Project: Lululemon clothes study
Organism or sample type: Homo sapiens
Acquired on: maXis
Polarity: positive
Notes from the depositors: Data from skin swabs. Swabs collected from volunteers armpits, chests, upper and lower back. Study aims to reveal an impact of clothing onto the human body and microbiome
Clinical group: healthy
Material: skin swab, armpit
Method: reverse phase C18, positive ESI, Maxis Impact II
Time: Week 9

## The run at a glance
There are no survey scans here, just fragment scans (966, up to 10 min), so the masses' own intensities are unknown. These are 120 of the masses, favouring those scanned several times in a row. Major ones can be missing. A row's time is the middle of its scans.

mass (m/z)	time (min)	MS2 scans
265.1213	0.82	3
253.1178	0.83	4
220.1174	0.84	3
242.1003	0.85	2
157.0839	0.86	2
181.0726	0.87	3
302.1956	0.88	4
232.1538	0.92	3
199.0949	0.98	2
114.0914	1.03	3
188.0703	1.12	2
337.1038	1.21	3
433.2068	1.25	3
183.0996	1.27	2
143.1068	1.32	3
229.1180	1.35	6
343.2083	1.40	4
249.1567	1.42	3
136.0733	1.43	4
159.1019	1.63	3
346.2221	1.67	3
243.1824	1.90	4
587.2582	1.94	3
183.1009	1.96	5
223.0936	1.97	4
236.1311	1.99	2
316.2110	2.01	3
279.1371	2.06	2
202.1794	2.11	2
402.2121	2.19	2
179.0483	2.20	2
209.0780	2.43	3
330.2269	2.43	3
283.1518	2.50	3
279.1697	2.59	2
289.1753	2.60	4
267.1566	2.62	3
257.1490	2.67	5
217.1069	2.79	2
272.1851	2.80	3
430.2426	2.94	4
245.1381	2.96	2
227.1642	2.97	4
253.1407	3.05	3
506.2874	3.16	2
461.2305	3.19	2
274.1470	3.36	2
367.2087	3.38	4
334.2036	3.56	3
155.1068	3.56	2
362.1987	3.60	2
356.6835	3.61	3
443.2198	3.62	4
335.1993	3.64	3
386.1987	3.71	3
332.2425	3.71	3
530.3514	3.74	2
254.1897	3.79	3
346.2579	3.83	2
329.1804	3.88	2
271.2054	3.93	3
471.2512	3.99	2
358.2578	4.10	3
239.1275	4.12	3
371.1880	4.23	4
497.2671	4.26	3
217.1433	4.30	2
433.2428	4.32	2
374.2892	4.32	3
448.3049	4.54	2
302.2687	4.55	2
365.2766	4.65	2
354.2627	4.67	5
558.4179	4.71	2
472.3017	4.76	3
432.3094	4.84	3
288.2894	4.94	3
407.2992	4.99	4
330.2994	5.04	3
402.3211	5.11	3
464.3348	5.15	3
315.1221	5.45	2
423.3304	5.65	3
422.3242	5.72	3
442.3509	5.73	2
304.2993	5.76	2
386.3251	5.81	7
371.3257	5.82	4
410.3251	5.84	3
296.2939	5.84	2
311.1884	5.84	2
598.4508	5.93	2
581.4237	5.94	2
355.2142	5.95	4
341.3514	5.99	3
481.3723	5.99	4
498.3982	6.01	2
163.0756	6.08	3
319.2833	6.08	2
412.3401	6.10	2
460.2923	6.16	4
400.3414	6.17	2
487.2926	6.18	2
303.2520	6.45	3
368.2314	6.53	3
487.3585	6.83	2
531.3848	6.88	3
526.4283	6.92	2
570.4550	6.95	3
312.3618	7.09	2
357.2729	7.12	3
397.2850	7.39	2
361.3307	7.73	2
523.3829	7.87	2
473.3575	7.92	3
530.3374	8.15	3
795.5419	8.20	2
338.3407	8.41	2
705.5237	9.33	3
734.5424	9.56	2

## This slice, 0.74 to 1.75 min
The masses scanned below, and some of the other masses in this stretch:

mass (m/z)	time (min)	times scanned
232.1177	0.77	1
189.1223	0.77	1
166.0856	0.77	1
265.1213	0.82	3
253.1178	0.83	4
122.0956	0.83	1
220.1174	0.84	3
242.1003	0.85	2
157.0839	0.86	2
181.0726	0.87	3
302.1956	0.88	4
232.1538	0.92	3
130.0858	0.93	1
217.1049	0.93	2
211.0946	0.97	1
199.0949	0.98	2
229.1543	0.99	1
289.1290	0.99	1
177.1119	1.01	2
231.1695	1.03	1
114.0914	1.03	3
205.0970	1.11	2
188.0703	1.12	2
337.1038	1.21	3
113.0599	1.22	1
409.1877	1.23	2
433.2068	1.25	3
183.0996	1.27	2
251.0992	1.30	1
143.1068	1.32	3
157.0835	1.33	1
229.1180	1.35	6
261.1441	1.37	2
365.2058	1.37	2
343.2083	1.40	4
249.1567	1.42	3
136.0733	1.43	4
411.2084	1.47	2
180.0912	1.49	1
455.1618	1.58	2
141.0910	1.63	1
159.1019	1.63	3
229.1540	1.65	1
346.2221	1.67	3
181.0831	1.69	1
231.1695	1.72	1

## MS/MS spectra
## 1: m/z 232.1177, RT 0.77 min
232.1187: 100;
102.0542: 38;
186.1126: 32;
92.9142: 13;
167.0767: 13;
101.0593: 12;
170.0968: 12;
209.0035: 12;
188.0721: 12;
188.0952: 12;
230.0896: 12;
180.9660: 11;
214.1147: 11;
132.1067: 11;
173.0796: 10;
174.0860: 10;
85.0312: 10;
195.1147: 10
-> Mass differences fit CH2O2 to 186.1126. Best ion formula, uncertain: C10H18NO5+.

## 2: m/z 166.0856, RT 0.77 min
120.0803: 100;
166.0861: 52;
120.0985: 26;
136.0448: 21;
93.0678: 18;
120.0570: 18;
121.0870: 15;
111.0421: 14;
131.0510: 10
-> The ion is C9H12NO2+. Confidence 1.00.

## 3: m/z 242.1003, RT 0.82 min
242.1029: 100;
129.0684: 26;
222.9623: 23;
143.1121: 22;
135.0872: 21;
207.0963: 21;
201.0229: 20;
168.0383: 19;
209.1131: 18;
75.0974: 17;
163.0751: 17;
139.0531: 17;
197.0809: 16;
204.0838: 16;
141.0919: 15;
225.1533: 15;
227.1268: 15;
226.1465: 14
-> Mass differences fit CH3NO to 197.0809. The ion is C9H17NNaO5+. Another ion of the same compound would help confirm this.

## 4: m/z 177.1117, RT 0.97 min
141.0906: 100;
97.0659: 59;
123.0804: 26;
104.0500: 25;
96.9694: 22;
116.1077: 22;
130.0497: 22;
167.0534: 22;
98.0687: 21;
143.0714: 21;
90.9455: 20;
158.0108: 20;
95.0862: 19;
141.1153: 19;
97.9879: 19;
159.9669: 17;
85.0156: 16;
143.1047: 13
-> Mass differences fit 2 H2O to 141.0906, 3 H2O to 123.0804. Best ion formula, uncertain: C8H17O4+.

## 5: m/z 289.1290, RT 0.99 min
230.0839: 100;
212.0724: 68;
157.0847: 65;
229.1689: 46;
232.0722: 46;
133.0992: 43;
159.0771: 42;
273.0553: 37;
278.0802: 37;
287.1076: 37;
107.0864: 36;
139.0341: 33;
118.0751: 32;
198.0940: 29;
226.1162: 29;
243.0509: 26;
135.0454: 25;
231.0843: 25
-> Mass differences fit C5H8O4 to 157.0847. Fragments with one fitting formula: 107.0864 C8H11+. Formula candidates: C14H17N4O3+, score 0.10.

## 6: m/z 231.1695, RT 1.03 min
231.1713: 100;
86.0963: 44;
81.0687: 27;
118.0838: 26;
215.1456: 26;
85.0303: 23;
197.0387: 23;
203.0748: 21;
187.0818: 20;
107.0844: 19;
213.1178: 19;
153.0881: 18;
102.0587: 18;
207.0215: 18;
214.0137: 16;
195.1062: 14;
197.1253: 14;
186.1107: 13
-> Mass differences fit C2H7N to 186.1107. The ion is C11H23N2O3+. A better scan would help confirm this.

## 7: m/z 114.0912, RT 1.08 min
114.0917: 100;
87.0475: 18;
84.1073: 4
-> Best ion formula, uncertain: C6H12NO+. A better scan would help confirm this.

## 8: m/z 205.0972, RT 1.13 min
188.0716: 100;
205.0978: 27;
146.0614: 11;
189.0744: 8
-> C11H12N2O2, seen as [M+H]+. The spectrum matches Tryptophan, NC(Cc1c[nH]c2ccccc12)C(=O)O (MSI level 2). The isomer O=C(O)CNCc1c[nH]c2ccccc12 fits about as well. Compound class: Organoheterocyclic compounds / Indoles and derivatives.

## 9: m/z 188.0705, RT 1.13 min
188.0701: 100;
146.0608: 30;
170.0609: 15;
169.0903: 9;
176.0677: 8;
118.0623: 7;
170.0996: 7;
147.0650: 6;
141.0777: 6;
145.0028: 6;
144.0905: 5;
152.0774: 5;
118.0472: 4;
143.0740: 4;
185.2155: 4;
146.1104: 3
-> Elutes with scan 8, and the two masses fit one molecule, C11H12N2O2, as [M+H]+ there and [M+H-NH3]+ here. The ion is then C11H10NO2+.

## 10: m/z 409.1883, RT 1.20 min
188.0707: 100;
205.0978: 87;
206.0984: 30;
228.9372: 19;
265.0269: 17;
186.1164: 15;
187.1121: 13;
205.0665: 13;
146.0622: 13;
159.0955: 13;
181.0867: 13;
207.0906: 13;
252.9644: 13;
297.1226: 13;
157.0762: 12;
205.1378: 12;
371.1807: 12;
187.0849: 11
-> Best ion formula, uncertain: C22H25N4O4+. A better scan would help confirm this. Confidence 0.78.

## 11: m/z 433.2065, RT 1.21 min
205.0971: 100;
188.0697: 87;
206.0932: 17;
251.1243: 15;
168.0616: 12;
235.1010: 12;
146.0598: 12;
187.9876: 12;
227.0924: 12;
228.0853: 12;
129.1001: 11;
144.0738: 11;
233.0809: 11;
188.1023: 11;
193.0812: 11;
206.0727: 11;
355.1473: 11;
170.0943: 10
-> Likely formula C21H28N4O6 ([M+H]+, ion C21H29N4O6+). A better scan would help confirm this. Confidence 0.89.

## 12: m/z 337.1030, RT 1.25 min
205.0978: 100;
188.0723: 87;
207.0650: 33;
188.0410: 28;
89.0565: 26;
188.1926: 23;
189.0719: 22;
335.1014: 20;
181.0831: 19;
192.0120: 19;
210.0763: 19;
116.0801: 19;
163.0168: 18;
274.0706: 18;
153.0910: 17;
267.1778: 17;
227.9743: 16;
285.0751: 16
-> Best ion formula, uncertain: C18H18NaO5+. Another ion of the same compound would help confirm this.

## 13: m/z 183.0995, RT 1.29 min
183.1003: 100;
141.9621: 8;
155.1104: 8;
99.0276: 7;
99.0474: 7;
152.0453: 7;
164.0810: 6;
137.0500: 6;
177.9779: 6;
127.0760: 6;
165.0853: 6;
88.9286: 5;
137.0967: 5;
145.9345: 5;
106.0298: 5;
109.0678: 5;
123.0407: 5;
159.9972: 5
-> Best ion formula, uncertain: C10H15O3+. A better scan would help confirm this.

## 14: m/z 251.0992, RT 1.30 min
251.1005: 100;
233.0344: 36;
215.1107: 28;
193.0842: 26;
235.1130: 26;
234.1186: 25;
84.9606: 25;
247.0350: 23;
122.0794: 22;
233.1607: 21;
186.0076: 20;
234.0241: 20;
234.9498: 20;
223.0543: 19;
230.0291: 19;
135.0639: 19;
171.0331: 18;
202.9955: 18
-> Best ion formula, uncertain: C10H16N2NaO4+. Another ion of the same compound would help confirm this. Some main peaks are unassigned, so the spectrum may be mixed.

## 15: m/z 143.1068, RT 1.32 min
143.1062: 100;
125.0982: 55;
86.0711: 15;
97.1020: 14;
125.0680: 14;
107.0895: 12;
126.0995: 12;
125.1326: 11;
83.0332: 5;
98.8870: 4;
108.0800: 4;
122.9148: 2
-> Mass differences fit CH2O2 to 97.1020. The ion is C8H15O2+. A better scan would help confirm this.

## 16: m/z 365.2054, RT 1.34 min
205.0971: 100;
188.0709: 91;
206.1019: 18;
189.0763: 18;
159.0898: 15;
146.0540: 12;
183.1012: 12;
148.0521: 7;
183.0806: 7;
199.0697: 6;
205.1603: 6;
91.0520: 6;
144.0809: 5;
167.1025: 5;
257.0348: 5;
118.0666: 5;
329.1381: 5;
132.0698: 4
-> Formula candidates: C19H29N2O5+, score 0.20.

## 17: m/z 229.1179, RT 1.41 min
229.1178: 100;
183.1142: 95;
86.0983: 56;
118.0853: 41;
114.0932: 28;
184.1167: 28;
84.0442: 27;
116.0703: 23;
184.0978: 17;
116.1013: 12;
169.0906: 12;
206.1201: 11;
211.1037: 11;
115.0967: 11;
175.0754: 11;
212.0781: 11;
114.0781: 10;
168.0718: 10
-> Mass differences fit CH3NO to 184.0978, CH2O2 to 183.1142. Fragment formulas: 183.1142 C9H15N2O2+, 118.0853 C5H12NO2+, 114.0932 C6H12NO+, 86.0983 C5H12N+. [M+H]+ of C10H16N2O4; a weak lead is Pyroglutamylvaline, CC(C)C(NC(=O)C1CCC(=O)N1)C(=O)O or something close to it. Confidence 0.58. Class: Carboxylic acids and derivatives.
Possible structures for C10H16N2O4 [M+H]+ (probability): Pyroglutamylvaline, CC(C)C(NC(=O)C1CCC(=O)N1)C(=O)O: 43% | none of these: 57%

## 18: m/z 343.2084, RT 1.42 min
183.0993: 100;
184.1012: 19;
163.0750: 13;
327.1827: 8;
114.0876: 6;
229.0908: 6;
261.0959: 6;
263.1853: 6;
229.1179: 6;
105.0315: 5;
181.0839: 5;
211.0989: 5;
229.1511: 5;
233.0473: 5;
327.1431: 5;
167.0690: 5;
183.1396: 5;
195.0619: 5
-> The ion is C16H32NaO6+. A better scan would help confirm this. Confidence 0.95.

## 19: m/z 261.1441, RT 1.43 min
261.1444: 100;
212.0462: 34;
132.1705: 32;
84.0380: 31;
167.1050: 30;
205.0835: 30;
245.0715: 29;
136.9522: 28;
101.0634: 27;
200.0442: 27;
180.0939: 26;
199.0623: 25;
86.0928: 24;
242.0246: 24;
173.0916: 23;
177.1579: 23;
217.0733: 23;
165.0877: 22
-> Mass differences fit C4H8 to 205.0835. The ion is C11H21N2O5+. A better scan would help confirm this. Some main peaks are unassigned, so the spectrum may be mixed.

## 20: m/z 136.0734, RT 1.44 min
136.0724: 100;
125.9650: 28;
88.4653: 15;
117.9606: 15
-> Best ion formula, uncertain: C6H11NNaO+. A better scan would help confirm this.

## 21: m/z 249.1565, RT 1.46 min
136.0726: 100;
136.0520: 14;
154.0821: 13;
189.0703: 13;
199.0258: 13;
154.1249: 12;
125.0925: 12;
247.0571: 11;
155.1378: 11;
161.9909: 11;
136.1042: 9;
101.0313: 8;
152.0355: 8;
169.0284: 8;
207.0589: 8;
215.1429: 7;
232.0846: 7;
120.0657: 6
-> The ion is C12H22N2NaO2+. A better scan would help confirm this. Confidence 0.98.

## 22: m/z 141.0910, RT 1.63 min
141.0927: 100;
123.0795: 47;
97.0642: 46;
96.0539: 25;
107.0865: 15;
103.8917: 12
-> Mass differences fit H2O to 123.0795. Fragment formulas: 123.0795 C8H11O+, 97.0642 C6H9O+. Likely formula C8H12O2 ([M+H]+, ion C8H13O2+). Confidence 0.82.
Possible structures for C8H12O2 [M+H]+ (probability): 1,4-dioxaspiro[4.5]dec-6-ene, C1=CC2(CCC1)OCCO2: 10% | 1,2-dioxaspiro[4.5]dec-6-ene, C1=CC2(CCC1)CCOO2: 5% | 5-(1-hydroxyethyl)-3-methylcyclopent-2-en-1-one, CC1=CC(=O)C(C(C)O)C1: 5% | none of these: 80%

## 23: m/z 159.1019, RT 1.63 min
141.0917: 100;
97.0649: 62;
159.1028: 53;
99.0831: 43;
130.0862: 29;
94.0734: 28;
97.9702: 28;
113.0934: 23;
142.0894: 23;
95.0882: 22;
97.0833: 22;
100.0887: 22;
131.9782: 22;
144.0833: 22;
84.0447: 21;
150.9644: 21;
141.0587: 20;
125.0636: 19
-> Mass differences fit H2O to 141.0917. The ion is C8H15O3+. Some main peaks are unassigned, so the spectrum may be mixed.

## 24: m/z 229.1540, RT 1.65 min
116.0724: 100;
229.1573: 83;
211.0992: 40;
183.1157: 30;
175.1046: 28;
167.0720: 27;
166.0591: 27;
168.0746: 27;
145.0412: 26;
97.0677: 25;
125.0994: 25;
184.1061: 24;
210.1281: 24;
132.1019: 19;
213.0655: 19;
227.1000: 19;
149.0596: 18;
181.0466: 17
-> Best ion formula, uncertain: C11H21N2O3+. A better scan would help confirm this. Some main peaks are unassigned, so the spectrum may be mixed.

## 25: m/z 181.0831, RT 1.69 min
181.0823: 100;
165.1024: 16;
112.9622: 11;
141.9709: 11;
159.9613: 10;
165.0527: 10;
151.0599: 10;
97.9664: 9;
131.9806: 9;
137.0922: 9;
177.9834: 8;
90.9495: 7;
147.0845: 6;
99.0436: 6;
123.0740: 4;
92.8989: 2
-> Mass differences fit CO2 to 137.0922. The ion is C8H14NaO3+. Another ion of the same compound would help confirm this.

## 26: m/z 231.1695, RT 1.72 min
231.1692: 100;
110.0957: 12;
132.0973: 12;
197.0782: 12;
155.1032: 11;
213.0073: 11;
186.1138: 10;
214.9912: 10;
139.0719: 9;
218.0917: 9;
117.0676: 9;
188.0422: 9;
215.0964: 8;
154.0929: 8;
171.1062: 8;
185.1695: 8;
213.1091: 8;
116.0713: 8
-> Mass differences fit C2H7N to 186.1138. Best ion formula, uncertain: C11H23N2O3+. A better scan would help confirm this.

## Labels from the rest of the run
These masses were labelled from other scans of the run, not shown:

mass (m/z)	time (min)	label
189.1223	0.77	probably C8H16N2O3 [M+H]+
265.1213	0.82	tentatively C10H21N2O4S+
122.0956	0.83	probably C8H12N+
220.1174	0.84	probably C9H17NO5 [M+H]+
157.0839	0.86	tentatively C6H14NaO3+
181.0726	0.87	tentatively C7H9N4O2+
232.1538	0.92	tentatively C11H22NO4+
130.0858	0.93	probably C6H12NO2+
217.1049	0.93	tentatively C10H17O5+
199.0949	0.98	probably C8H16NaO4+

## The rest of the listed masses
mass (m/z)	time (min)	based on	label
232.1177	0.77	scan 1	tentatively C10H18NO5+
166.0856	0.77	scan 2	C9H12NO2+
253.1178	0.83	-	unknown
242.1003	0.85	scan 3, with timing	probably [M+Na]+ of the molecule that gives 220.1174 (C9H17NO5)
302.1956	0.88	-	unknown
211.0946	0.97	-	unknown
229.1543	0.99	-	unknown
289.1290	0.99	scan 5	unknown
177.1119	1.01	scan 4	tentatively C8H17O4+
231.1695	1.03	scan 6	probably C11H23N2O3+
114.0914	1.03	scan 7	tentatively C6H12NO+
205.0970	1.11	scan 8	putatively Tryptophan or an isomer, C11H12N2O2 [M+H]+
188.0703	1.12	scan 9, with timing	probably [M+H-NH3]+ of the molecule that gives 205.0970 (putatively Tryptophan or an isomer)
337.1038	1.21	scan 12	tentatively C18H18NaO5+
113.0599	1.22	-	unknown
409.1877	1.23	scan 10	tentatively C22H25N4O4+
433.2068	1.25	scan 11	probably C21H28N4O6 [M+H]+
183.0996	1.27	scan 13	tentatively C10H15O3+
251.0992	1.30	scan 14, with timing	probably [M+Na]+ of the molecule that gives 229.1180 (tentatively Pyroglutamylvaline or an isomer)
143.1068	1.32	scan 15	probably C8H15O2+
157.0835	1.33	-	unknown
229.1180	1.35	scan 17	tentatively Pyroglutamylvaline or an isomer, C10H16N2O4 [M+H]+
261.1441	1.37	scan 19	probably C11H21N2O5+ (the spectrum may be mixed)
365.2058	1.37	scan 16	unknown
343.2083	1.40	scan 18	probably C16H32NaO6+
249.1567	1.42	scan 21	probably C12H22N2NaO2+
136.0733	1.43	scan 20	tentatively C6H11NNaO+
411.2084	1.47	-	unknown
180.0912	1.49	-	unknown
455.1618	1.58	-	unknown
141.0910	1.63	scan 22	probably C8H12O2 [M+H]+
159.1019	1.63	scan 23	probably C8H15O3+ (the spectrum may be mixed)
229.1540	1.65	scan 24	tentatively C11H21N2O3+ (the spectrum may be mixed)
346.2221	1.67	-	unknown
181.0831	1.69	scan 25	probably C8H14NaO3+
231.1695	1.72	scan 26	tentatively C11H23N2O3+

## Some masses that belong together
- At 0.84 min, 2 masses probably come from one molecule, C9H17NO5: 220.1174 [M+H]+ and 242.1003 [M+Na]+.
- At 1.11 min, 2 masses probably come from one molecule, putatively Tryptophan or an isomer (C11H12N2O2): 205.0970 [M+H]+ and 188.0703 [M+H-NH3]+.
- At 1.35 min, 2 masses probably come from one molecule, tentatively Pyroglutamylvaline or an isomer (C10H16N2O4): 229.1180 [M+H]+ and 251.0992 [M+Na]+.